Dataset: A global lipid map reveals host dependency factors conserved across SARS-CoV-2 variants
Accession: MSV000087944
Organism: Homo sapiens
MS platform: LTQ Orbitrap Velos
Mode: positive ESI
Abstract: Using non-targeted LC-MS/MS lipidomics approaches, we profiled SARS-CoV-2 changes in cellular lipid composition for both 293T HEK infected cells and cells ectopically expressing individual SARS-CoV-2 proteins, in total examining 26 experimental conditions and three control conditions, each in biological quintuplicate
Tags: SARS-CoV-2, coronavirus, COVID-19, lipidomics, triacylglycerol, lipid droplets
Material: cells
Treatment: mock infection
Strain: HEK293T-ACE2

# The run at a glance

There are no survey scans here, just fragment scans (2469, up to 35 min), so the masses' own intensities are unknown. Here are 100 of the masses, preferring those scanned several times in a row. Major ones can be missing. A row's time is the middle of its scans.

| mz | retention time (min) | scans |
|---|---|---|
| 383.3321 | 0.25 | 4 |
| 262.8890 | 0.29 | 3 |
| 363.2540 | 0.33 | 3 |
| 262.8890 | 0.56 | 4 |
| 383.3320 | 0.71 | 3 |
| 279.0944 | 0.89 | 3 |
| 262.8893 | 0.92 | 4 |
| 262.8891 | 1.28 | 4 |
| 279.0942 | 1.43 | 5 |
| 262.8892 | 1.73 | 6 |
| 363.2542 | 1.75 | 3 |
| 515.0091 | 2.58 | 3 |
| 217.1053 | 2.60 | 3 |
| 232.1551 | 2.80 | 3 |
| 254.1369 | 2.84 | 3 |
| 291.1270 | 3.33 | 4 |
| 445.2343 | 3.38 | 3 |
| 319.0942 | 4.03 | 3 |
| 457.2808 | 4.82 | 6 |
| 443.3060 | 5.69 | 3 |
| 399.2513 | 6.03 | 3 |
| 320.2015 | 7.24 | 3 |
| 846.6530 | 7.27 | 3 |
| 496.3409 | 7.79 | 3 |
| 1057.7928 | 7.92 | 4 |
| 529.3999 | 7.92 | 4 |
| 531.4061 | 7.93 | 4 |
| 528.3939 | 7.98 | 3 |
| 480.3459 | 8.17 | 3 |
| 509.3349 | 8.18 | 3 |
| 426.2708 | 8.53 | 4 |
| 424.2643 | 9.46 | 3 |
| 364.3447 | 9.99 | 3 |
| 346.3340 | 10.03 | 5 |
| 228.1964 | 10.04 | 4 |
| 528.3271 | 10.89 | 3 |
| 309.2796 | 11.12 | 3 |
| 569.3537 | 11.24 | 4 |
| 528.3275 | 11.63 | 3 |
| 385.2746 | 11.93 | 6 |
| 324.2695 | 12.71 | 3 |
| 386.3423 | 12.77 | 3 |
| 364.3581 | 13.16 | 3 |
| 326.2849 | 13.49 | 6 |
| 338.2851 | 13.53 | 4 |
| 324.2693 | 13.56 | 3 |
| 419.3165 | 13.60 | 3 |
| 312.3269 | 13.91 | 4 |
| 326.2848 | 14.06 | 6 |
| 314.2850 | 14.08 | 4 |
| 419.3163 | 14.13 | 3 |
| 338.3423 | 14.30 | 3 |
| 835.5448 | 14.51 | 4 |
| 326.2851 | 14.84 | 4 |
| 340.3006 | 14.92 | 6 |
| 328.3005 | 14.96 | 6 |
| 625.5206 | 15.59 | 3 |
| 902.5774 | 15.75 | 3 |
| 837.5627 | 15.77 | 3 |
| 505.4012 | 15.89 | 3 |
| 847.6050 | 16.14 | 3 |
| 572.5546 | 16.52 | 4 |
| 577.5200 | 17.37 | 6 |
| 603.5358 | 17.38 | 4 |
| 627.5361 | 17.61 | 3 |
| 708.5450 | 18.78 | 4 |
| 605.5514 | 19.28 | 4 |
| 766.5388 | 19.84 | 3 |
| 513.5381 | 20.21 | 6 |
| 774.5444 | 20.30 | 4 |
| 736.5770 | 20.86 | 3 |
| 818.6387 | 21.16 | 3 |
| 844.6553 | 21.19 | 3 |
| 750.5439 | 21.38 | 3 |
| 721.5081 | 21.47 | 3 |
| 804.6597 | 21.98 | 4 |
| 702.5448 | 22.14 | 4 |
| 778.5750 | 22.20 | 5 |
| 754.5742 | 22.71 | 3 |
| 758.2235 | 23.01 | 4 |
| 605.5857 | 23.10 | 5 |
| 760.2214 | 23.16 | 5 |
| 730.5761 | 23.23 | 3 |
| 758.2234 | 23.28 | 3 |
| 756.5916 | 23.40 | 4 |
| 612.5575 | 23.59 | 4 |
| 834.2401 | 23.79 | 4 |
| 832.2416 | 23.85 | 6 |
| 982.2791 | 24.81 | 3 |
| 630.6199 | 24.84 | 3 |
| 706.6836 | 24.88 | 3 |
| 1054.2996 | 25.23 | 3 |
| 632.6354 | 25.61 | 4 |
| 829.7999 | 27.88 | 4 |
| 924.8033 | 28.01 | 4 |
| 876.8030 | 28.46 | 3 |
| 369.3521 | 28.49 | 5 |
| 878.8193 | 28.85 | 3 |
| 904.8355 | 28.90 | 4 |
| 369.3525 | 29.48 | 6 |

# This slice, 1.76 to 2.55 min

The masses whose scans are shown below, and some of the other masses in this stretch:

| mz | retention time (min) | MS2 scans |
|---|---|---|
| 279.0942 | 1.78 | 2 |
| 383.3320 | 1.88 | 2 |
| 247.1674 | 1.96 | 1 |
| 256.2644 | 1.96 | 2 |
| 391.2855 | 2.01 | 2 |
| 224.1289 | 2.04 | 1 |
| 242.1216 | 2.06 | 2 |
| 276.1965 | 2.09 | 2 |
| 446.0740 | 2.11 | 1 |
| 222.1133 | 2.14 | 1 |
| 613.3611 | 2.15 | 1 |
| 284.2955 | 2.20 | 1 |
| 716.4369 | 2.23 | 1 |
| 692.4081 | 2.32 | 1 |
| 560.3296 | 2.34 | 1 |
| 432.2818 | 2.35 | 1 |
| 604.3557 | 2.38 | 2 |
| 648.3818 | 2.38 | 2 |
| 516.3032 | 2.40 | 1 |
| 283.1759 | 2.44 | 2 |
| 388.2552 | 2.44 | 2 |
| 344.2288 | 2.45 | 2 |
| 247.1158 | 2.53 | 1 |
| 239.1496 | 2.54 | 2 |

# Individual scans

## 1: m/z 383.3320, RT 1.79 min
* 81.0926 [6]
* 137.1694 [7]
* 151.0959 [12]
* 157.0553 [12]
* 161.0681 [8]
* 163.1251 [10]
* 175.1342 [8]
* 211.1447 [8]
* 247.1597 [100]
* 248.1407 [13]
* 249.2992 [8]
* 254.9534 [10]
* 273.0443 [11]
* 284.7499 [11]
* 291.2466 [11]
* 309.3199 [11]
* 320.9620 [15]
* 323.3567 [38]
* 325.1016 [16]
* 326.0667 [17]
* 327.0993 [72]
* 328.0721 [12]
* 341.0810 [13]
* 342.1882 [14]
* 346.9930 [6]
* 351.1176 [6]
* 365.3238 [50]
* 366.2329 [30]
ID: Ion formula probably C27H43O+. This scan alone may not settle the call. Some main peaks are unassigned, so the spectrum may be mixed.

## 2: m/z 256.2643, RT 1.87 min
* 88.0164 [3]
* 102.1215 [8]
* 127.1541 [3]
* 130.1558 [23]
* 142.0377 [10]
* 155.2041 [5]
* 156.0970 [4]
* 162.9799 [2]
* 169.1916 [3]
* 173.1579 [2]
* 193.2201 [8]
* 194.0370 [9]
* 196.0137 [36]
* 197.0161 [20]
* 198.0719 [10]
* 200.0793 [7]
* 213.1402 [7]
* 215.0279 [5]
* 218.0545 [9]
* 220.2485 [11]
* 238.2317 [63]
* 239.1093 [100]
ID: Ion formula probably C16H34NO+. This scan alone may not settle the call. Some main peaks are unassigned, so the spectrum may be mixed.

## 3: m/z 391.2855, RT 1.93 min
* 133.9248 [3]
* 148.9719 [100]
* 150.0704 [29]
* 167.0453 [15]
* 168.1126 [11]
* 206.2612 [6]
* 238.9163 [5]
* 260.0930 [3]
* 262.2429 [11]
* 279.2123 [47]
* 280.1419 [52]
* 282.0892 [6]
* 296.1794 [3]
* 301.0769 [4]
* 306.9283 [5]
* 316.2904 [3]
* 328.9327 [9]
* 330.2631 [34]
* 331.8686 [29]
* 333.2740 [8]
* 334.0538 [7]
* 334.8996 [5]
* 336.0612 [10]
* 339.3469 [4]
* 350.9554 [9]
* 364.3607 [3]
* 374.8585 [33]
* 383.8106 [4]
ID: Ion formula probably C24H39O4+. Some main peaks are unassigned, so the spectrum may be mixed.

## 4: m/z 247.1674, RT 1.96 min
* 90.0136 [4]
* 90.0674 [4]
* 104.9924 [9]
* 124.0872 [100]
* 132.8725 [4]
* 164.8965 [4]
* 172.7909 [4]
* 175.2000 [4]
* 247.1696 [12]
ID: Possibly a dimer of the ion at 124.0872. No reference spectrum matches. Ranked ion formulas (unconfirmed): C12H19N6+ 0.10. Small ions: 124.0872 C6H10N3+.

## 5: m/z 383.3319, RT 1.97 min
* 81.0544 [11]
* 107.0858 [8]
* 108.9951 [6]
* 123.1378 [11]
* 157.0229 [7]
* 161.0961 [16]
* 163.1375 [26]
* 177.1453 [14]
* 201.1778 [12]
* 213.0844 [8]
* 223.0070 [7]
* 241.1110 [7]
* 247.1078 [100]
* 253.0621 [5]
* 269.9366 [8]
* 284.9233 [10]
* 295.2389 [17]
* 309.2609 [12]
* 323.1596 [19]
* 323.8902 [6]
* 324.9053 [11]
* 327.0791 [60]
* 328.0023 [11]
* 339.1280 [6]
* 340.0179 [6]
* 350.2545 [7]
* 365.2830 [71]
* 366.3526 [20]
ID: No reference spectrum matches. No confident formula. Small ions: 161.0961 C11H13O+, 107.0858 C8H11+.

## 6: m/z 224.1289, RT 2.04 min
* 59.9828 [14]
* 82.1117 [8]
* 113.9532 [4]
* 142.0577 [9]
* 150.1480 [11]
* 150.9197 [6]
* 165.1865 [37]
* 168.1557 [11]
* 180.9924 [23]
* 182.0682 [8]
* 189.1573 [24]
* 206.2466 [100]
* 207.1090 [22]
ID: Ion formula probably C12H18NO3+. This scan alone may not settle the call. Some main peaks are unassigned, so the spectrum may be mixed.

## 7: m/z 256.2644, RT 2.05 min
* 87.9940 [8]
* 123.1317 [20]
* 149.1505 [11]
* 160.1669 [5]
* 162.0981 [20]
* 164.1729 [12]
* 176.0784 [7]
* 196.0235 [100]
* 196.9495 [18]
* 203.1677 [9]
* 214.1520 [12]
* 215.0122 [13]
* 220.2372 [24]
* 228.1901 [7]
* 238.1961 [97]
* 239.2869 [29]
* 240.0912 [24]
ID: Ion formula probably C16H34NO+. This scan alone may not settle the call. Some main peaks are unassigned, so the spectrum may be mixed.

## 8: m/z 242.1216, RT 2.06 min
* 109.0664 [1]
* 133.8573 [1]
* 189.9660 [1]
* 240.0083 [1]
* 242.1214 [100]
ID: Ion formula probably C12H20NO2S+. This scan alone may not settle the call.

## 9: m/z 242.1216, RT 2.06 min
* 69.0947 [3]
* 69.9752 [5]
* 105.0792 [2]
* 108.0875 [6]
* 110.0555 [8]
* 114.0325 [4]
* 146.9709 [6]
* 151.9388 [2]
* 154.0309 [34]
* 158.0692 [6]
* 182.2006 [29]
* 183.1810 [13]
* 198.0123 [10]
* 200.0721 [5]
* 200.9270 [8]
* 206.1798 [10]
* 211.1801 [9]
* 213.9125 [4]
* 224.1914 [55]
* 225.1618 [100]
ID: Ion formula probably C12H20NO2S+. This scan alone may not settle the call. Some main peaks are unassigned, so the spectrum may be mixed.

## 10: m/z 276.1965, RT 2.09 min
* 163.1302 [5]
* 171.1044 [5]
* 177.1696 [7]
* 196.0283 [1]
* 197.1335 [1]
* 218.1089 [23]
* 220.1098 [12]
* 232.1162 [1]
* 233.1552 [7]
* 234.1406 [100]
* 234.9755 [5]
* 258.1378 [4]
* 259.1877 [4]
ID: The ion is C17H26NO2+. This scan alone may not settle the call. Some main peaks are unassigned, so the spectrum may be mixed.

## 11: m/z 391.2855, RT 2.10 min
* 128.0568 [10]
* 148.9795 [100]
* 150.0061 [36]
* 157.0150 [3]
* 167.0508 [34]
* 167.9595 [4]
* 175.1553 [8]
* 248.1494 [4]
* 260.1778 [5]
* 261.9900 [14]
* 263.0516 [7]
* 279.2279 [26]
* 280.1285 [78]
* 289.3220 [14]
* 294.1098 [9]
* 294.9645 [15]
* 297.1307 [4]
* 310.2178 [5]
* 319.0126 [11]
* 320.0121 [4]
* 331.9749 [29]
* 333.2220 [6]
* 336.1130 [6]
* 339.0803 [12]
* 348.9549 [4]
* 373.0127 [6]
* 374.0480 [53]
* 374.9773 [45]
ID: Ion formula probably C24H39O4+. This scan alone may not settle the call. Some main peaks are unassigned, so the spectrum may be mixed.

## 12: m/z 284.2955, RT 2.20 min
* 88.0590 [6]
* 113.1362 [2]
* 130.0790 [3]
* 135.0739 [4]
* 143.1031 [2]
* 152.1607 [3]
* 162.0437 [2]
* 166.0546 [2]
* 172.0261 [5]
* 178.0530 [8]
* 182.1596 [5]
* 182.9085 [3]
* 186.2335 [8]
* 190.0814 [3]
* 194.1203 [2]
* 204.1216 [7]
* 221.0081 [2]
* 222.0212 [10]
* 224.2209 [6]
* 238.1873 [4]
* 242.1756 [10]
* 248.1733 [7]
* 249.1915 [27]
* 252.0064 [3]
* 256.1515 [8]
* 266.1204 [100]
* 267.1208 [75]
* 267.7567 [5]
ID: Ion formula probably C18H38NO+. Some main peaks are unassigned, so the spectrum may be mixed.

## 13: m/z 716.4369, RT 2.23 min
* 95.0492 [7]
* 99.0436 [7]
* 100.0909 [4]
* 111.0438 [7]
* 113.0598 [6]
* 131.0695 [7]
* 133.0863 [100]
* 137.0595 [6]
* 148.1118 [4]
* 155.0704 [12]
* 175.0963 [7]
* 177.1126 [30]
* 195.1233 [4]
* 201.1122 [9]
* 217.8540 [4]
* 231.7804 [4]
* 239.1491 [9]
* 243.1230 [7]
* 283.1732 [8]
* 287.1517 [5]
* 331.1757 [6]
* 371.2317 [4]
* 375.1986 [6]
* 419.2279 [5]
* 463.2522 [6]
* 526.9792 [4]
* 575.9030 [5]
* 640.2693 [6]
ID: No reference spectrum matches. No confident formula. Small ions: 155.0704 C8H11O3+, 133.0863 C6H13O3+, 113.0598 C6H9O2+, 95.0492 C6H7O+. Often a marker: 133.0863 (polyethylene glycol unit); isomers are possible.

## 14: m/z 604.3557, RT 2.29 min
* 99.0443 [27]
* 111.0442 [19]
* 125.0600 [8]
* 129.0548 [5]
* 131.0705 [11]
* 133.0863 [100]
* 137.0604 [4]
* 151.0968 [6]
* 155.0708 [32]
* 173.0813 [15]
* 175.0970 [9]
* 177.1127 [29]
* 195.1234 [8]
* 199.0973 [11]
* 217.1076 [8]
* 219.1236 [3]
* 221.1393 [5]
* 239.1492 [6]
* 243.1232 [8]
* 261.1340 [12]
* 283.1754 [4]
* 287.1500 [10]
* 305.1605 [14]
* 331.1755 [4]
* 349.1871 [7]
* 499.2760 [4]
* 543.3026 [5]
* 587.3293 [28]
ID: C26H54NO14+; most likely C26H50O14 as [M+NH4]+. No structure assigned. Confidence 0.78.
Peak assignments:
  99.0443 C5H7O2+
  111.0442 C6H7O2+
  125.0600 C7H9O2+
  129.0548 C6H9O3+
  131.0705 C6H11O3+
  133.0863 C6H13O3+
  137.0604 C8H9O2+
  151.0968 C6H15O4+
  155.0708 C8H11O3+
  173.0813 C8H13O4+
  175.0970 C8H15O4+
  177.1127 C8H17O4+
  195.1234 C8H19O5+
  199.0973 C10H15O4+
  217.1076 C10H17O5+
  221.1393 C10H21O5+
  239.1492 C10H23O6+
  243.1232 C12H19O5+
  261.1340 C12H21O6+
  283.1754 C12H27O7+
  287.1500 C14H23O6+
  305.1605 C14H25O7+
  543.3026 C24H47O13+
  587.3293 C26H51O14+

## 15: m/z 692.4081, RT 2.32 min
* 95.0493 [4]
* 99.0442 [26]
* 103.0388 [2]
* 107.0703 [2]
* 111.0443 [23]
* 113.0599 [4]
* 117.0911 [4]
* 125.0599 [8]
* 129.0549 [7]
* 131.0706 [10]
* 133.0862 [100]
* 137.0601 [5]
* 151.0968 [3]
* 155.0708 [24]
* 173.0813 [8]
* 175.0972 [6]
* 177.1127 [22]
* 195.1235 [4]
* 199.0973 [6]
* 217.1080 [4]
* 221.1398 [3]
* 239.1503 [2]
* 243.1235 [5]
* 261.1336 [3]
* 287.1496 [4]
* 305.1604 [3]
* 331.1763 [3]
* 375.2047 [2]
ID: Ion formula probably C30H62NO16+. Confidence 0.52.
Peak assignments:
  99.0442 C5H7O2+
  111.0443 C6H7O2+
  113.0599 C6H9O2+
  117.0911 C6H13O2+
  125.0599 C7H9O2+
  129.0549 C6H9O3+
  131.0706 C6H11O3+
  133.0862 C6H13O3+
  137.0601 C8H9O2+
  155.0708 C8H11O3+
  173.0813 C8H13O4+
  175.0972 C8H15O4+
  177.1127 C8H17O4+
  199.0973 C10H15O4+
  243.1235 C12H19O5+
  287.1496 C14H23O6+

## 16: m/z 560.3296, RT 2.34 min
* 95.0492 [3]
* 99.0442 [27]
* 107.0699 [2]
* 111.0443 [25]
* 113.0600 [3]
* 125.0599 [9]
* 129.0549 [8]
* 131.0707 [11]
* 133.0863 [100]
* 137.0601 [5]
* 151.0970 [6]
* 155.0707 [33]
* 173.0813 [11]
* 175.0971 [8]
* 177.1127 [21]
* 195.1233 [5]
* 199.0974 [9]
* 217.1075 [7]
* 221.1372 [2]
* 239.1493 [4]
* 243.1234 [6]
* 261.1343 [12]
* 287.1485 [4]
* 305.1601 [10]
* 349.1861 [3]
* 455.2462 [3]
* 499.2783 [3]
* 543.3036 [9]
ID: C24H50NO13+; most likely C24H46O13 as [M+NH4]+. No structure assigned. Confidence 0.81.
Peak assignments:
  99.0442 C5H7O2+
  111.0443 C6H7O2+
  125.0599 C7H9O2+
  129.0549 C6H9O3+
  131.0707 C6H11O3+
  133.0863 C6H13O3+
  137.0601 C8H9O2+
  151.0970 C6H15O4+
  155.0707 C8H11O3+
  173.0813 C8H13O4+
  175.0971 C8H15O4+
  177.1127 C8H17O4+
  195.1233 C8H19O5+
  199.0974 C10H15O4+
  217.1075 C10H17O5+
  243.1234 C12H19O5+
  261.1343 C12H21O6+
  305.1601 C14H25O7+
  543.3036 C24H47O13+

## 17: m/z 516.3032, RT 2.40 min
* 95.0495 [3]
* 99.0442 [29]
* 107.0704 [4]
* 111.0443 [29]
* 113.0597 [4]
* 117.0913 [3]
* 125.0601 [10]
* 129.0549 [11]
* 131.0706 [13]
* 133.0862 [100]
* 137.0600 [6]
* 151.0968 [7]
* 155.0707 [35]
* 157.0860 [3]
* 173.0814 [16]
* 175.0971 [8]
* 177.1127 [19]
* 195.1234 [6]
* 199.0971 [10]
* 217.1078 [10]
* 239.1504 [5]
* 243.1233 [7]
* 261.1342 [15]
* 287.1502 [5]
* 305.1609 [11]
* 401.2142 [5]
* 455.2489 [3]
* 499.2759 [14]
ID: C22H46NO12+; most likely C22H42O12 as [M+NH4]+. No structure assigned. Confidence 0.81.
Peak assignments:
  99.0442 C5H7O2+
  111.0443 C6H7O2+
  113.0597 C6H9O2+
  125.0601 C7H9O2+
  129.0549 C6H9O3+
  131.0706 C6H11O3+
  133.0862 C6H13O3+
  137.0600 C8H9O2+
  151.0968 C6H15O4+
  155.0707 C8H11O3+
  173.0814 C8H13O4+
  175.0971 C8H15O4+
  177.1127 C8H17O4+
  195.1234 C8H19O5+
  199.0971 C10H15O4+
  217.1078 C10H17O5+
  239.1504 C10H23O6+
  243.1233 C12H19O5+
  261.1342 C12H21O6+
  499.2759 C22H43O12+
Possible structures for C22H42O12 [M+NH4]+ (probability):
  OCCOCCOCCOCCOC1COC2C(OCCOCCOCCOCCO)COC12: 11%
  O=C(CCCCC(=O)OCCOCCOCCOCCO)OCCOCCOCCOCCO: 5%
  none of these: 84%

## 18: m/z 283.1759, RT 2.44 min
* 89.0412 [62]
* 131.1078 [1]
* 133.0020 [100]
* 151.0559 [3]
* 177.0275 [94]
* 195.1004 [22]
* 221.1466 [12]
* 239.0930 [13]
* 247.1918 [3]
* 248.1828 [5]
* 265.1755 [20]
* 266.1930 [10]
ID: The ion is C12H27O7+. This scan alone may not settle the call. Some main peaks are unassigned, so the spectrum may be mixed.

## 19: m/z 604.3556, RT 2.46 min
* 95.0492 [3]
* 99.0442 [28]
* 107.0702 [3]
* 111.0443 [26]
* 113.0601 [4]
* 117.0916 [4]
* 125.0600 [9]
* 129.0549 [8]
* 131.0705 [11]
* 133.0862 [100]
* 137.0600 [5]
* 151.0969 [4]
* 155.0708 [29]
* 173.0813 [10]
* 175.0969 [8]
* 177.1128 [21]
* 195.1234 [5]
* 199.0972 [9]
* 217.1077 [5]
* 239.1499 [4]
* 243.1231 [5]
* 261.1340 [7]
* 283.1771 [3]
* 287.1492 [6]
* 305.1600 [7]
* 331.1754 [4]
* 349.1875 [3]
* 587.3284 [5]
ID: C26H54NO14+; most likely C26H50O14 as [M+NH4]+. No structure assigned. Confidence 0.78.
Peak assignments:
  99.0442 C5H7O2+
  111.0443 C6H7O2+
  125.0600 C7H9O2+
  129.0549 C6H9O3+
  131.0705 C6H11O3+
  133.0862 C6H13O3+
  137.0600 C8H9O2+
  151.0969 C6H15O4+
  155.0708 C8H11O3+
  173.0813 C8H13O4+
  175.0969 C8H15O4+
  177.1128 C8H17O4+
  195.1234 C8H19O5+
  199.0972 C10H15O4+
  217.1077 C10H17O5+
  243.1231 C12H19O5+
  261.1340 C12H21O6+
  287.1492 C14H23O6+
  305.1600 C14H25O7+
  331.1754 C16H27O7+
  587.3284 C26H51O14+

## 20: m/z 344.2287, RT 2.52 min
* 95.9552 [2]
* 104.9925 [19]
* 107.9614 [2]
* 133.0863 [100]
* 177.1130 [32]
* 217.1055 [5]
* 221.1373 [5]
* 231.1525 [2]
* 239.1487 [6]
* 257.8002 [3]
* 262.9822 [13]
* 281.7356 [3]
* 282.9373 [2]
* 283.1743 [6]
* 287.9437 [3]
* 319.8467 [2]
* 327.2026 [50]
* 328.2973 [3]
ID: Best structure, with high confidence: heptaethylene glycol, OCCOCCOCCOCCOCCOCCOCCO (C14H30O8, [M+NH4]+). This scan alone may not settle the call. Confidence 0.91.
Peak assignments:
  133.0863 C6H13O3+ (*CCOCCOCCO)
  177.1130 C8H17O4+ (*CCOCCOCCOCCO)
  239.1487 C10H23O6+ (*OCCOCCOCCOCCOCCO)
  327.2026 C14H31O8+
Possible structures for C14H30O8 [M+NH4]+ (probability):
  heptaethylene glycol, OCCOCCOCCOCCOCCOCCOCCO: 91%
  none of these: 9%

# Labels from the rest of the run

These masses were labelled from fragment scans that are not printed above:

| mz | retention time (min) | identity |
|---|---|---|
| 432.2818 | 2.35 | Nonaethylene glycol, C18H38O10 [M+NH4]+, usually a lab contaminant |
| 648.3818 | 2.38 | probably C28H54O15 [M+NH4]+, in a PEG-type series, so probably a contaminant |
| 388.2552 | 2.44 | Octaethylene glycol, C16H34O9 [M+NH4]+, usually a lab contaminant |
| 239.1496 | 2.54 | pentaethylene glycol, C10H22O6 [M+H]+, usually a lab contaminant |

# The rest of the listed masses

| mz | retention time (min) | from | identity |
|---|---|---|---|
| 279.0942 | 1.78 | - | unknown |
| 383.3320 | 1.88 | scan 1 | tentatively C27H43O+ (the spectrum may be mixed) |
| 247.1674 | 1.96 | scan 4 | unknown |
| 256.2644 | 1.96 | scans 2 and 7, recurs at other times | tentatively C16H34NO+ (the spectrum may be mixed) (perhaps background, or a peak's tail) |
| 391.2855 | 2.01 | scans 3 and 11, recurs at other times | tentatively C24H39O4+ (the spectrum may be mixed) (perhaps background, or a peak's tail) |
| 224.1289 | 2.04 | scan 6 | tentatively C12H18NO3+ (the spectrum may be mixed) |
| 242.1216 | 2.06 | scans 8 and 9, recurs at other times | tentatively C12H20NO2S+ (perhaps background, or a peak's tail) |
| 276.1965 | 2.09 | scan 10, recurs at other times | probably C17H26NO2+ (the spectrum may be mixed) (perhaps background, or a peak's tail) |
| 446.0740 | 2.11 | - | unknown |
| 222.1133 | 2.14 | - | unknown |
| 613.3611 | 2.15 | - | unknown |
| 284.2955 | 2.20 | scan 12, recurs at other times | tentatively C18H38NO+ (the spectrum may be mixed) (perhaps background, or a peak's tail) |
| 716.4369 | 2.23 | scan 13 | unknown |
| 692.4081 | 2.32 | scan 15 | tentatively C30H62NO16+, in a PEG-type series, so probably a contaminant |
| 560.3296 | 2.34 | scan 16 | probably C24H46O13 [M+NH4]+, in a PEG-type series, so probably a contaminant |
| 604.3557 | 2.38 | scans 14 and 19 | probably C26H50O14 [M+NH4]+, in a PEG-type series, so probably a contaminant |
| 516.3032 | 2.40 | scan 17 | probably C22H42O12 [M+NH4]+, in a PEG-type series, so probably a contaminant |
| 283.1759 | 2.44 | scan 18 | probably C12H27O7+ (the spectrum may be mixed) |
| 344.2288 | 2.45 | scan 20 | likely heptaethylene glycol, C14H30O8 [M+NH4]+, usually a lab contaminant |
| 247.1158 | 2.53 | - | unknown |